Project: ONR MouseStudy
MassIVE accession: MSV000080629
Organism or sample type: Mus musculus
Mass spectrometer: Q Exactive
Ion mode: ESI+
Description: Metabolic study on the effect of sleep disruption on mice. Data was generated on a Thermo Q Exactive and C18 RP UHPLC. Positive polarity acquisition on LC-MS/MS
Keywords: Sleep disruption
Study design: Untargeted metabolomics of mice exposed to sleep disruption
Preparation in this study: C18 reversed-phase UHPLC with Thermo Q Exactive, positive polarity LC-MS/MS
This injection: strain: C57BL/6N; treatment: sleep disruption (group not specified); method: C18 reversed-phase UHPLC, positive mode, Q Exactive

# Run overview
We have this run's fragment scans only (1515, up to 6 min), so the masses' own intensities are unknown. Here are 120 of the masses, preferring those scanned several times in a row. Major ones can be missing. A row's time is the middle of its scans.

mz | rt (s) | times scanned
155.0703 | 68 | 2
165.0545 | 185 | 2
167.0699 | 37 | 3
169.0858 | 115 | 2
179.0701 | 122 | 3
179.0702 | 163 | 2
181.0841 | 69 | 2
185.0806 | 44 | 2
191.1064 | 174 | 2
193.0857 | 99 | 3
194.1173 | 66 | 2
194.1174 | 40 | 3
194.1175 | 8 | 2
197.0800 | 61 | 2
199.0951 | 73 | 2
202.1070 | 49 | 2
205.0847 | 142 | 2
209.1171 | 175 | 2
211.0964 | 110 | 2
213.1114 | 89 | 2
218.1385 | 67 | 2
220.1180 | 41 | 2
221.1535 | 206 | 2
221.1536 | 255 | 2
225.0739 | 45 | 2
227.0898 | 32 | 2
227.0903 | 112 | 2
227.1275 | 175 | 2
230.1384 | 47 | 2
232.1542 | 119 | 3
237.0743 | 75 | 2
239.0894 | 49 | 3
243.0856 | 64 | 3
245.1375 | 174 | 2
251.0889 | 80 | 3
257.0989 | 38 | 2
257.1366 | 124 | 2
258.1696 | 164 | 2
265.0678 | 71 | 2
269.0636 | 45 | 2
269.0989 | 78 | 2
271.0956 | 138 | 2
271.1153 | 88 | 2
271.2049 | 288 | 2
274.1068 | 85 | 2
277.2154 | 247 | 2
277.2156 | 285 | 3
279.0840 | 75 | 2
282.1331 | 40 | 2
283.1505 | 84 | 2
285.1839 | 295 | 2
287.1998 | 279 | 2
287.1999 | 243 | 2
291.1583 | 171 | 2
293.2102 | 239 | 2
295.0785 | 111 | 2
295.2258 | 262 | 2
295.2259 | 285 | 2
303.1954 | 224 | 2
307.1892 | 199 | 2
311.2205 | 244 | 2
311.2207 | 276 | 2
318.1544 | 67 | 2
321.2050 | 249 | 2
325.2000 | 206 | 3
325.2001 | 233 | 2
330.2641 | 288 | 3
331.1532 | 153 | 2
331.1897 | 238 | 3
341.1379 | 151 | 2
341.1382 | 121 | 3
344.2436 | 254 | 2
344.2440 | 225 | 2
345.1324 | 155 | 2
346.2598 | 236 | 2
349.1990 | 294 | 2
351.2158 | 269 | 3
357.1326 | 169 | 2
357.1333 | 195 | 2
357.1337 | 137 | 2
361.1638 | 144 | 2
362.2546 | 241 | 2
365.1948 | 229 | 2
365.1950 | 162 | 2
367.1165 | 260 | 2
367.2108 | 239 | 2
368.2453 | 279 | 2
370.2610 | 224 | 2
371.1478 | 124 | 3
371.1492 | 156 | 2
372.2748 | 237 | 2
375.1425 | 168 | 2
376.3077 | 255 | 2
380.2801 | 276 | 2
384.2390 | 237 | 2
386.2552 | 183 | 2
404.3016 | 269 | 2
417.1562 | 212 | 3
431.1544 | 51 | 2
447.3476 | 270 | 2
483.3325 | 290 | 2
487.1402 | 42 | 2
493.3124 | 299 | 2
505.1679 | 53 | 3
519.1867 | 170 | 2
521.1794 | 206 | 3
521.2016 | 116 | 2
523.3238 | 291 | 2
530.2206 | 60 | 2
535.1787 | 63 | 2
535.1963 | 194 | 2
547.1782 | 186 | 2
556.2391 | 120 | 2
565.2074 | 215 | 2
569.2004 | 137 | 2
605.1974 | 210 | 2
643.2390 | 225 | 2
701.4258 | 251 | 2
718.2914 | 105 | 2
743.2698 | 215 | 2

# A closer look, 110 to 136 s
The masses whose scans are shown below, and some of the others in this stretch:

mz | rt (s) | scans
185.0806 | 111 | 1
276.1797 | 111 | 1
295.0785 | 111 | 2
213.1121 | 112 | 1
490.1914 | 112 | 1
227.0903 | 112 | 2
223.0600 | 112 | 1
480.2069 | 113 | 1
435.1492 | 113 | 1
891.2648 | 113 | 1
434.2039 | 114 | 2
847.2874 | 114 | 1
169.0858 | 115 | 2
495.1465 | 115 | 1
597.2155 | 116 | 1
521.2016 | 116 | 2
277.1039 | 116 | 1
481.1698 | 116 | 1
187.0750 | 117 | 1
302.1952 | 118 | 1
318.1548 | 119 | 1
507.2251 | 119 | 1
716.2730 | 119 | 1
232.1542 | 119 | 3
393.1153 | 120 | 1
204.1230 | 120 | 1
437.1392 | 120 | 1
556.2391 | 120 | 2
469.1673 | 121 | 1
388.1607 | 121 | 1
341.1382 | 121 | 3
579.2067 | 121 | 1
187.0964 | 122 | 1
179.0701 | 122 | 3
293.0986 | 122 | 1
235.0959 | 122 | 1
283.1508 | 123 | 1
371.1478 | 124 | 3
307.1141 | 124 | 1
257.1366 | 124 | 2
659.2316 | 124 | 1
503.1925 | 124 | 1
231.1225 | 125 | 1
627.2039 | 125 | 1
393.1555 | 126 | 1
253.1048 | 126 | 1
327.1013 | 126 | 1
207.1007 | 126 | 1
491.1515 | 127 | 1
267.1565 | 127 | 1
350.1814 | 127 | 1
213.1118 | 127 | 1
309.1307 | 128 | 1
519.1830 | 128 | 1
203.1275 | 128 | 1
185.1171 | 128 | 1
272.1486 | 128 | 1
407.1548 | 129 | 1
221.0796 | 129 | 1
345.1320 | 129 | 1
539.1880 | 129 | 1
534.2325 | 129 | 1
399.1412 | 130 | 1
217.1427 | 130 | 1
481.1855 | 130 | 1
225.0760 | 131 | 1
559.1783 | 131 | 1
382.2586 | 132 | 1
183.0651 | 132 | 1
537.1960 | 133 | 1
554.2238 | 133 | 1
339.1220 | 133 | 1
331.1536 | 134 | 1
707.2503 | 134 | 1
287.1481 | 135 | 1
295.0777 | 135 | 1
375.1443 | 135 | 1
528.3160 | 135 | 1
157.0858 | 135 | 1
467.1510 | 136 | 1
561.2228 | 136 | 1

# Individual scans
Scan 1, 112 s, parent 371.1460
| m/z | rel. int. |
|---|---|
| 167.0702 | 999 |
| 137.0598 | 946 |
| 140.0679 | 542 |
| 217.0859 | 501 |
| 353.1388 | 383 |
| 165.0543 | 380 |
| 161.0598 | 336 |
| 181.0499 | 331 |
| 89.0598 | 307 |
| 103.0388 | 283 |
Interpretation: Ion formula C21H23O6+; adduct and structure open.
Chance of each structure for C21H24O7 [M+H-H2O]+: Medioresil, COc1cc(C2OCC3C(c4cc(OC)c(O)c(OC)c4)OCC23)ccc1O 17% | not listed 83%

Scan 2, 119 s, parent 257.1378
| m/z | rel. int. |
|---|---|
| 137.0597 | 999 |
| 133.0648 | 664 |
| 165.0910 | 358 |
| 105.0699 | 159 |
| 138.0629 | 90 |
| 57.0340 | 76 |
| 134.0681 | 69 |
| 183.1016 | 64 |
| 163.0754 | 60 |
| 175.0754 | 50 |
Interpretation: [M+H]+ of C13H20O5; best candidate, uncertain: 2-[4-(3-Hydroxypropyl)-2-methoxyphenoxy]-1,3-propanediol, COc1cc(CCCO)ccc1OC(CO)CO. Likely class: Phenol ethers.
Chance of each structure for C13H20O5 [M+H]+: 2-[4-(3-Hydroxypropyl)-2-methoxyphenoxy]-1,3-propanediol, COc1cc(CCCO)ccc1OC(CO)CO 65% | not listed 35%

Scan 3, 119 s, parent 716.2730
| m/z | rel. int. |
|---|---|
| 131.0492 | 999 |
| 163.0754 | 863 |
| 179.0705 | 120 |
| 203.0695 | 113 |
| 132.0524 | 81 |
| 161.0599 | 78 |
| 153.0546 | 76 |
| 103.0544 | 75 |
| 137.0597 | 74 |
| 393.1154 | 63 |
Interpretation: [M+NH4]+ of C32H42O17; a weak lead is COc1cc(C2OCC3(O)C(c4ccc(OC5OC(CO)C(O)C(O)C5O)c(OC)c4)OCC23)ccc1OC1OC(CO)C(O)C(O)C1O or something close to it. Likely class: Lignan glycosides.
Chance of each structure for C32H42O17 [M+NH4]+: COc1cc(C2OCC3(O)C(c4ccc(OC5OC(CO)C(O)C(O)C5O)c(OC)c4)OCC23)ccc1OC1OC(CO)C(O)C(O)C1O 41% | not listed 59%

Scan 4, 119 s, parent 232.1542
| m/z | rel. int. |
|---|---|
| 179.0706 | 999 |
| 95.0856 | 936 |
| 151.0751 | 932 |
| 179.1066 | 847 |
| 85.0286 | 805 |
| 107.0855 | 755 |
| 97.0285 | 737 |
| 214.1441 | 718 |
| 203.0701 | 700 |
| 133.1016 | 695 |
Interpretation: Ion formula probably C11H22NO4+.

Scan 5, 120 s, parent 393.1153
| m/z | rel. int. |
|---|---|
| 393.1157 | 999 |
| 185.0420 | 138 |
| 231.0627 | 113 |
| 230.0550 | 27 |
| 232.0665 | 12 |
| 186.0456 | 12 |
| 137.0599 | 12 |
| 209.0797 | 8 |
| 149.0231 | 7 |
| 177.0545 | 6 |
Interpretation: Ion C17H22NaO9+, likely [M+Na]+ of C17H22O9; structure open. Likely class: Organooxygen compounds.

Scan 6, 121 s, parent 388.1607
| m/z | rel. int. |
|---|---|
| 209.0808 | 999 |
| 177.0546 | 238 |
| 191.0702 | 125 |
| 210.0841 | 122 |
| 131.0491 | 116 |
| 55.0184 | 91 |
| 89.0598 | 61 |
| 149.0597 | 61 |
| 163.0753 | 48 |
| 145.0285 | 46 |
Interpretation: Appears at about the same time as scan 5, and together they fit one molecule, C17H22O9, as [M+Na]+ there and [M+NH4]+ here. Likely sinapaldehyde glucoside, COc1cc(C=CC=O)cc(OC)c1OC1OC(CO)C(O)C(O)C1O or a close isomer (C17H22O9, [M+NH4]+). Likely class: Organooxygen compounds.
Chance of each structure for C17H22O9 [M+NH4]+: sinapaldehyde glucoside, COc1cc(C=CC=O)cc(OC)c1OC1OC(CO)C(O)C(O)C1O 44% | not listed 56%

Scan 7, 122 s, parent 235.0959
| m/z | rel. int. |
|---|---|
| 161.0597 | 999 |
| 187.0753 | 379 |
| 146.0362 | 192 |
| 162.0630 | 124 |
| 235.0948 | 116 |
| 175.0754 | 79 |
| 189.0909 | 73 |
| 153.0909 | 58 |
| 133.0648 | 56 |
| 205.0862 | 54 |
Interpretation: Ion formula C13H15O4+; adduct and structure open.

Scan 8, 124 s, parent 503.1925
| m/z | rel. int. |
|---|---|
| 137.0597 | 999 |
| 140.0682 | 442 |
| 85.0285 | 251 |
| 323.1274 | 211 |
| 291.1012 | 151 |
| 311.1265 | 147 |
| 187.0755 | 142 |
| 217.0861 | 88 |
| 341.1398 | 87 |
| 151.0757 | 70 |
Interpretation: Ion formula C26H31O10+; adduct and structure open.

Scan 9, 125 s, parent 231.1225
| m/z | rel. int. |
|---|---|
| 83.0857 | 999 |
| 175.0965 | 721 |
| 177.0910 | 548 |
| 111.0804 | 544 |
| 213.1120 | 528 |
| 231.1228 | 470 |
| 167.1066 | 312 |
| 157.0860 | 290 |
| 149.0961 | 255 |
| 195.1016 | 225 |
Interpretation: Ion C11H19O5+, likely [M+H]+ of C11H18O5; structure open.
Chance of each structure for C11H18O5 [M+H]+: 8-(oxiran-2-ylmethoxy)-8-oxooctanoic acid, O=C(O)CCCCCCC(=O)OCC1CO1 28% | not listed 72%

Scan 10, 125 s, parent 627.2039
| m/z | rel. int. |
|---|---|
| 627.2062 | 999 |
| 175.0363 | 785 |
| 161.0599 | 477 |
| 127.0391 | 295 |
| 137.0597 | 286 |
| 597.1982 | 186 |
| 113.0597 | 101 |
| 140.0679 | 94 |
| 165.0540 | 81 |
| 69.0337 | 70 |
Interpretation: Ion formula probably C30H36NaO13+.

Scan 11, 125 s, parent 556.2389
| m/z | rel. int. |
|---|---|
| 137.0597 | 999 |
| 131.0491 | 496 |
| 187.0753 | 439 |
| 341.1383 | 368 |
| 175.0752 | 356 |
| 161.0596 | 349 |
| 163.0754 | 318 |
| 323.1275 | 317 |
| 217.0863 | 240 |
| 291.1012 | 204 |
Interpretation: [M+NH4]+ of C26H34O12; a weak lead is COc1cc(C(OC2OC(CO)C(O)C(O)C2O)C(CO)Oc2ccc(C=CCO)cc2OC)ccc1O or something close to it. Likely class: Lignan glycosides.

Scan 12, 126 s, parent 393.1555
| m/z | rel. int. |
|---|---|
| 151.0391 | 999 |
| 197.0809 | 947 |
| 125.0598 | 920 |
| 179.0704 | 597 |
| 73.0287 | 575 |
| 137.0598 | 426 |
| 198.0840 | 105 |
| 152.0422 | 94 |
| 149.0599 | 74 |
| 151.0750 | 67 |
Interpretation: Ion formula C20H25O8+; adduct and structure open. Likely class: Organooxygen compounds.

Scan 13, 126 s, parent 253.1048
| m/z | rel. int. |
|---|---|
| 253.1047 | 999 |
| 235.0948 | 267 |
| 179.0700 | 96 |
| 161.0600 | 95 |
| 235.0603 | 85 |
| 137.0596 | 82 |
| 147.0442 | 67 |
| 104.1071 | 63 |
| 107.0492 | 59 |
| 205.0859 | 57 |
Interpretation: Comes out with scan 9, and together they fit one molecule, C11H18O5, as [M+H]+ there and [M+Na]+ here. So this ion is probably C11H18NaO5+.

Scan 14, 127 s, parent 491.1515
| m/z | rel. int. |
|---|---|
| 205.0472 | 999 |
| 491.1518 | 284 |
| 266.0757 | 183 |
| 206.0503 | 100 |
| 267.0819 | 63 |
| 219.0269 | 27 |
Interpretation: Ion C22H28NaO11+, likely [M+Na]+ of C22H28O11; structure open.
Chance of each structure for C22H28O11 [M+Na]+: COc1cc(C(=O)C(CO)Oc2c(OC)cc(C(O)C(O)CO)cc2OC)cc(OC)c1O (in silico) 19% | not listed 81%

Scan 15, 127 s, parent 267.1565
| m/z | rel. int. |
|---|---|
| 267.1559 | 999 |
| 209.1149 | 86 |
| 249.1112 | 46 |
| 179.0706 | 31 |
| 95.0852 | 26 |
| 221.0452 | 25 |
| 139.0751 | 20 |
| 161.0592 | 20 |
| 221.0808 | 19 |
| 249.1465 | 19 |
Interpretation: Ion formula probably C13H24NaO4+.

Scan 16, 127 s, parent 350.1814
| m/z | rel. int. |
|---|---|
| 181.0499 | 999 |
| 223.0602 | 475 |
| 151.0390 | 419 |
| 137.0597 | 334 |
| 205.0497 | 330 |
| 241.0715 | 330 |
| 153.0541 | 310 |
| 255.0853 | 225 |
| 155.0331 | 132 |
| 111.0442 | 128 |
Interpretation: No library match. Formula: undetermined. Fragments with one fitting formula: 111.0442 C6H7O2+.

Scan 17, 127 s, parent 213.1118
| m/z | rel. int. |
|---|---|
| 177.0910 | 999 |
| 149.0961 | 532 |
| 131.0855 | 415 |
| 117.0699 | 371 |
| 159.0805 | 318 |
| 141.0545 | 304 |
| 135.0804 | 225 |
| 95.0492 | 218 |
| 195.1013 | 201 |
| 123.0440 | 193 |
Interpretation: Elutes with scan 9, and together they fit one molecule, C11H18O5, as [M+H]+ there and [M+H-H2O]+ here. The ion is then C11H17O4+.

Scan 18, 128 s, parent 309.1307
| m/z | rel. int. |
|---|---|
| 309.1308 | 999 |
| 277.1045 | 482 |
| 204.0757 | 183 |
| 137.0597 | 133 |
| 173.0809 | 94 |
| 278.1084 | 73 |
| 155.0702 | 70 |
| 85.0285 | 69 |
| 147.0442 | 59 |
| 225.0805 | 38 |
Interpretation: Ion formula probably C14H22NaO6+.

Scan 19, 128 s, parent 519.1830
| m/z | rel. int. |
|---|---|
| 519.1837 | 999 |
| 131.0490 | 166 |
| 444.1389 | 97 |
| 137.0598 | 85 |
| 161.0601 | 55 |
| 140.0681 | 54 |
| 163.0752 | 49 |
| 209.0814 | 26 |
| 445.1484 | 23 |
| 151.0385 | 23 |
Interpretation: Ion formula probably C26H31O11+. A better scan would help confirm this.

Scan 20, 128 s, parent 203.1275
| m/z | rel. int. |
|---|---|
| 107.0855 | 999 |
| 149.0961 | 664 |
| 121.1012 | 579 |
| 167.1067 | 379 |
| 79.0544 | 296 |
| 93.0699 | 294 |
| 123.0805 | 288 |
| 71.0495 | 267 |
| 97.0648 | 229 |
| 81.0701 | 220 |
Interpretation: Ion C10H19O4+, likely [M+H]+ of C10H18O4; structure open.

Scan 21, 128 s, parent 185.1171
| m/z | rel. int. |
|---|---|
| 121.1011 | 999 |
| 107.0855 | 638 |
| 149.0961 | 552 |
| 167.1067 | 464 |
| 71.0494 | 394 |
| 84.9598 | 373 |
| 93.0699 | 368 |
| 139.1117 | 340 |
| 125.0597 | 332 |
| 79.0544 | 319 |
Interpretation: Elutes with scan 20, and together they fit one molecule, C10H18O4, as [M+H]+ there and [M+H-H2O]+ here. That would make the ion C10H17O3+.

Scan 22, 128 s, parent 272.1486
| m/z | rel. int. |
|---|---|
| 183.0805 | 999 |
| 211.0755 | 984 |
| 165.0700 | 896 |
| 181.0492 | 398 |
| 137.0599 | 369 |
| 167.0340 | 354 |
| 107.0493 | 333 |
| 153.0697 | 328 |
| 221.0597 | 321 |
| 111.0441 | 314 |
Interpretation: Ion formula C13H22NO5+; adduct and structure open. This ion alone may not settle the call.

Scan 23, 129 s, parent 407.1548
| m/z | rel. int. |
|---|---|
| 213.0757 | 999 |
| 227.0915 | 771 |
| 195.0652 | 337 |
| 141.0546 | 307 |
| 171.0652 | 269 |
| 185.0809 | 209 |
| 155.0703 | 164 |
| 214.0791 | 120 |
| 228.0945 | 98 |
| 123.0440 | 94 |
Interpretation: Ion C17H27O11+, likely [M+H]+ of C17H26O11; structure open.

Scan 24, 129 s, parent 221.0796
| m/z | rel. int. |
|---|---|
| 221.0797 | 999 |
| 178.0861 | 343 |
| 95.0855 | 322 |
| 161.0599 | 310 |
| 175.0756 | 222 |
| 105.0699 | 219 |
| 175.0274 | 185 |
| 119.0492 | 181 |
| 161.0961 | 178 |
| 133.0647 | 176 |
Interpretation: Ion formula C12H13O4+; adduct and structure open. A better scan would help confirm this.

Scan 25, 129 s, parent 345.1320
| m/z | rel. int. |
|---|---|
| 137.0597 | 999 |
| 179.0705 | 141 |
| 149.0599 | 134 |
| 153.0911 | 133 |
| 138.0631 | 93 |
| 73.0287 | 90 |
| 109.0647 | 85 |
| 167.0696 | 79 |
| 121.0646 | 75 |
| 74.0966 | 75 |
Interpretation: Ion C19H21O6+, likely [M+H]+ of C19H20O6; structure open.

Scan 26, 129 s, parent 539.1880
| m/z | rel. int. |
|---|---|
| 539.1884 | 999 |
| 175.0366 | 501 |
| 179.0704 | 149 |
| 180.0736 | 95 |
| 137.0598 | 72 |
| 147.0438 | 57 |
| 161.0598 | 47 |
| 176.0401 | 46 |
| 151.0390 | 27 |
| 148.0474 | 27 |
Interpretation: [M+Na]+ of C27H32O10; a weak lead is COc1cc(C(O)C(CO)Oc2ccc(C(O)C(CO)c3ccc(O)c(OC)c3)cc2OC)ccc1O or something close to it.
Chance of each structure for C27H32O10 [M+Na]+: COc1cc(C(O)C(CO)Oc2ccc(C(O)C(CO)c3ccc(O)c(OC)c3)cc2OC)ccc1O 41% | not listed 59%

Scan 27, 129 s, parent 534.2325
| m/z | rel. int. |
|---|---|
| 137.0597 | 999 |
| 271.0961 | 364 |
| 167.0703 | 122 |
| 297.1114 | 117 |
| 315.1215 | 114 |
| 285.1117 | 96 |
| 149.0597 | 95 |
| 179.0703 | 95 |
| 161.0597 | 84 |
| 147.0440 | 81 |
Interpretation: Comes out with scan 26, and together they fit one molecule, C27H32O10, as [M+Na]+ there and [M+NH4]+ here. The ion is then C27H36NO10+.
Chance of each structure for C27H32O10 [M+NH4]+: COc1cc(C(O)C(CO)Oc2ccc(C(O)C(CO)c3ccc(O)c(OC)c3)cc2OC)ccc1O 44% | COc1cc(C(O)C(CO)Oc2ccc(C(O)C(CO)Oc3ccccc3OC)cc2OC)ccc1O 6% | not listed 50%

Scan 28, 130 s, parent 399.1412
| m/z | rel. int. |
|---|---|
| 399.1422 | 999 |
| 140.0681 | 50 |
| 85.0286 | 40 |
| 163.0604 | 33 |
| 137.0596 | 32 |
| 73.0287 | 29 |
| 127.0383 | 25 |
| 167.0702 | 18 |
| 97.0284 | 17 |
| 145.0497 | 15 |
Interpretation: Ion formula probably C20H24NaO7+.

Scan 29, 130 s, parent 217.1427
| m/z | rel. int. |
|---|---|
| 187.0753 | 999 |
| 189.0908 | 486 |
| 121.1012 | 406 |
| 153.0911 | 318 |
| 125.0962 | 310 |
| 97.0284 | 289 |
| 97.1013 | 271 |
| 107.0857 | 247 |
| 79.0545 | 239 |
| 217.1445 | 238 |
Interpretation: Ion formula probably C11H21O4+.
Chance of each structure for C11H20O4 [M+H]+: Undecanedioic acid, O=C(O)CCCCCCCCCC(=O)O 10% | not listed 90%

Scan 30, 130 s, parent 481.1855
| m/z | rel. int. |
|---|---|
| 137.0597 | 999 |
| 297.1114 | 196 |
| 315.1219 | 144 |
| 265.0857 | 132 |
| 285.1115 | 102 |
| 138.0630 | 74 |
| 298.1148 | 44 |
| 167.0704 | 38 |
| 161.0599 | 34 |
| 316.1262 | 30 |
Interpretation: Ion formula probably C27H29O8+.

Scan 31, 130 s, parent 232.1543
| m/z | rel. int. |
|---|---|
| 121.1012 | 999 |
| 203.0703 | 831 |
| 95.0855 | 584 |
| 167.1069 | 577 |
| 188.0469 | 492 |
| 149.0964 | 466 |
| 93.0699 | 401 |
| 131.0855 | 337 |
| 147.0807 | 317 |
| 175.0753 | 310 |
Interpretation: Ion C11H22NO4+, likely [M+NH4]+ of C11H18O4; structure open.

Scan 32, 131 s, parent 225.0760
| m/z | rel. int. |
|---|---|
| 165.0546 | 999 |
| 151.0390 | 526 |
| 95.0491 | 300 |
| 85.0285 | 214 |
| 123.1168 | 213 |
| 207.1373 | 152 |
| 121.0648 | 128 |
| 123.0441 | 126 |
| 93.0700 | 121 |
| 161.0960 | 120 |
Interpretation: Ion formula C11H13O5+; adduct and structure open.

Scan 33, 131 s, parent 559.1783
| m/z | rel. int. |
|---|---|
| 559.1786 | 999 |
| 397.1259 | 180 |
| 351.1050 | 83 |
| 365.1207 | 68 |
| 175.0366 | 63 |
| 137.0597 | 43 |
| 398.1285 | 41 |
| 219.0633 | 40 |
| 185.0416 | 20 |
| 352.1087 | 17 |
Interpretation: Ion C26H32NaO12+, likely [M+Na]+ of C26H32O12; structure open.

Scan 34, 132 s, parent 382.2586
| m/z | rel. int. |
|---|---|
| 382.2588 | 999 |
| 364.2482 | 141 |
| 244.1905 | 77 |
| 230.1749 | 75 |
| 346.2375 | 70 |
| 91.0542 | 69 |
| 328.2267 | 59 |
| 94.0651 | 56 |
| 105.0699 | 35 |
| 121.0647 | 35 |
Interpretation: Ion formula C21H36NO5+; adduct and structure open.

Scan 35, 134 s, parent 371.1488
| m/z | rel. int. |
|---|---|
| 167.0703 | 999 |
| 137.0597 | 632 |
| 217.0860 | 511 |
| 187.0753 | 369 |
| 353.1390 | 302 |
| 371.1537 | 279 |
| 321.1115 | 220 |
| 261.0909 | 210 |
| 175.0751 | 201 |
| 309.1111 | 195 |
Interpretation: Ion formula C21H23O6+; adduct and structure open.

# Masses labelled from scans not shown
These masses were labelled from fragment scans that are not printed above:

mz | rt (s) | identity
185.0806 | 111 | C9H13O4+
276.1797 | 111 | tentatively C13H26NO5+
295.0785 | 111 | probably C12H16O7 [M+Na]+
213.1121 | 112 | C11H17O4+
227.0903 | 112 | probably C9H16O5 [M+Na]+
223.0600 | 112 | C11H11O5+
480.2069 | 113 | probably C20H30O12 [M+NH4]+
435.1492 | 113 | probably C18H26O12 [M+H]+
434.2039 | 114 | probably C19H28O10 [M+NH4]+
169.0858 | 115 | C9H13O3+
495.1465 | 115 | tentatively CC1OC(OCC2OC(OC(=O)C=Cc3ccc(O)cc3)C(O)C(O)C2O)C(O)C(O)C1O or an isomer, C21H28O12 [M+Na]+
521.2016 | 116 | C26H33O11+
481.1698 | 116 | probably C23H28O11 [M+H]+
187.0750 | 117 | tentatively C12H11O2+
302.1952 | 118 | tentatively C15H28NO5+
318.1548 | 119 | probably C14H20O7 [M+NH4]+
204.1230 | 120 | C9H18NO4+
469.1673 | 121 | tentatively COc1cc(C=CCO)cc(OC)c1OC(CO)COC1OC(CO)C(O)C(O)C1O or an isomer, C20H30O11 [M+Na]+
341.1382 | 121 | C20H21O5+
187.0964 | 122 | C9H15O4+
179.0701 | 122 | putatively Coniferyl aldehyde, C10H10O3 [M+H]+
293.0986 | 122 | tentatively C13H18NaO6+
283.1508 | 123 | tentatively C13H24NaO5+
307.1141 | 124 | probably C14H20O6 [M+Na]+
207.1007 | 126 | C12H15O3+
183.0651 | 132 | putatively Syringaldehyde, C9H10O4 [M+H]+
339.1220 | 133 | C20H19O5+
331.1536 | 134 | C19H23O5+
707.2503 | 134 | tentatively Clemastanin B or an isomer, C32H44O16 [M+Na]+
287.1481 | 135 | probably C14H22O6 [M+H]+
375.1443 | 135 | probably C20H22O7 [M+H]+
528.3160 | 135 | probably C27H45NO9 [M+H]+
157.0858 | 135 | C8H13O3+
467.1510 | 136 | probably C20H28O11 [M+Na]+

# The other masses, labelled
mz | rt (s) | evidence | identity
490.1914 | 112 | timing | probably [M+NH4]+ of the molecule that gives 495.1465 (C21H28O12)
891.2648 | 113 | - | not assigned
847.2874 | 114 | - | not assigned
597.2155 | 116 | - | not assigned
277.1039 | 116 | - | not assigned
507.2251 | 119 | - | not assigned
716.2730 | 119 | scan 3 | tentatively COc1cc(C2OCC3(O)C(c4ccc(OC5OC(CO)C(O)C(O)C5O)c(OC)c4)OCC23)ccc1OC1OC(CO)C(O)C(O)C1O or an isomer, C32H42O17 [M+NH4]+
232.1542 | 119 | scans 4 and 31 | probably C11H18O4 [M+NH4]+
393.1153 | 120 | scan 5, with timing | probably [M+Na]+ of the molecule that gives 388.1607 (likely sinapaldehyde glucoside or an isomer)
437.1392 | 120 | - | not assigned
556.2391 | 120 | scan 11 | tentatively COc1cc(C(OC2OC(CO)C(O)C(O)C2O)C(CO)Oc2ccc(C=CCO)cc2OC)ccc1O or an isomer, C26H34O12 [M+NH4]+
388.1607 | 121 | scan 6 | likely sinapaldehyde glucoside or an isomer, C17H22O9 [M+NH4]+
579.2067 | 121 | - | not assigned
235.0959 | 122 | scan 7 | C13H15O4+
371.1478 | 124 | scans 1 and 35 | C21H23O6+
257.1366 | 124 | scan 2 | tentatively 2-[4-(3-Hydroxypropyl)-2-methoxyphenoxy]-1,3-propanediol, C13H20O5 [M+H]+
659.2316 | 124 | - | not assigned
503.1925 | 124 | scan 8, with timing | probably [M+H-2H2O]+ of the molecule that gives 556.2391 (C26H34O12)
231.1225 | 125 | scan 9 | probably C11H18O5 [M+H]+
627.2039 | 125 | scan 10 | tentatively C30H36NaO13+
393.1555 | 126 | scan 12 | C20H25O8+
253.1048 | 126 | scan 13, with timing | probably [M+Na]+ of the molecule that gives 231.1225 (C11H18O5)
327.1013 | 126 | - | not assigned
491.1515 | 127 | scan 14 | probably C22H28O11 [M+Na]+
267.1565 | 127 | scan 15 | tentatively C13H24NaO4+
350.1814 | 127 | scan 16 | not assigned
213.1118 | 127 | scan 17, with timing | probably [M+H-H2O]+ of the molecule that gives 231.1225 (C11H18O5)
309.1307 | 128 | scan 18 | tentatively C14H22NaO6+
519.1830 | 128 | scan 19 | tentatively C26H31O11+
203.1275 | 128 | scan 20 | probably C10H18O4 [M+H]+
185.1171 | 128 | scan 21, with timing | probably [M+H-H2O]+ of the molecule that gives 203.1275 (C10H18O4)
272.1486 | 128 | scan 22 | probably C13H22NO5+
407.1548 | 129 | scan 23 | probably C17H26O11 [M+H]+
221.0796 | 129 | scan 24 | probably C12H13O4+
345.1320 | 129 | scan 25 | probably C19H20O6 [M+H]+
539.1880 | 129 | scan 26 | tentatively COc1cc(C(O)C(CO)Oc2ccc(C(O)C(CO)c3ccc(O)c(OC)c3)cc2OC)ccc1O or an isomer, C27H32O10 [M+Na]+
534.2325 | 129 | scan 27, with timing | probably [M+NH4]+ of the molecule that gives 539.1880 (C27H32O10)
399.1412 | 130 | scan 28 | tentatively C20H24NaO7+
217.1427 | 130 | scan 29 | tentatively C11H21O4+
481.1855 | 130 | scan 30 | tentatively C27H29O8+
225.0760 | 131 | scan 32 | C11H13O5+
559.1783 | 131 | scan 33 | probably C26H32O12 [M+Na]+
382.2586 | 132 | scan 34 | C21H36NO5+
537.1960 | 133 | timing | probably [M+H]+ of the molecule that gives 559.1783 (C26H32O12)
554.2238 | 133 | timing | probably [M+NH4]+ of the molecule that gives 559.1783 (C26H32O12)
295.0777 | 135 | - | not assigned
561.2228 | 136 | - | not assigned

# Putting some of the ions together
- At 115 s, 2 masses probably come from one molecule, tentatively CC1OC(OCC2OC(OC(=O)C=Cc3ccc(O)cc3)C(O)C(O)C2O)C(O)C(O)C1O or an isomer (C21H28O12): 495.1465 [M+Na]+ and 490.1914 [M+NH4]+.
- At 120 s, 2 masses probably come from one molecule, tentatively COc1cc(C(OC2OC(CO)C(O)C(O)C2O)C(CO)Oc2ccc(C=CCO)cc2OC)ccc1O or an isomer (C26H34O12): 556.2391 [M+NH4]+ and 503.1925 [M+H-2H2O]+.
- At 121 s, 2 masses probably come from one molecule, likely sinapaldehyde glucoside or an isomer (C17H22O9): 388.1607 [M+NH4]+ and 393.1153 [M+Na]+.
- At 125 s, 3 masses probably come from one molecule, C11H18O5: 231.1225 [M+H]+, 253.1048 [M+Na]+ and 213.1118 [M+H-H2O]+.
- At 128 s, 2 masses probably come from one molecule, C10H18O4: 203.1275 [M+H]+ and 185.1171 [M+H-H2O]+.
- At 129 s, 2 masses probably come from one molecule, tentatively COc1cc(C(O)C(CO)Oc2ccc(C(O)C(CO)c3ccc(O)c(OC)c3)cc2OC)ccc1O or an isomer (C27H32O10): 539.1880 [M+Na]+ and 534.2325 [M+NH4]+.
- At 131 s, 3 masses probably come from one molecule, C26H32O12: 559.1783 [M+Na]+, 537.1960 [M+H]+ and 554.2238 [M+NH4]+.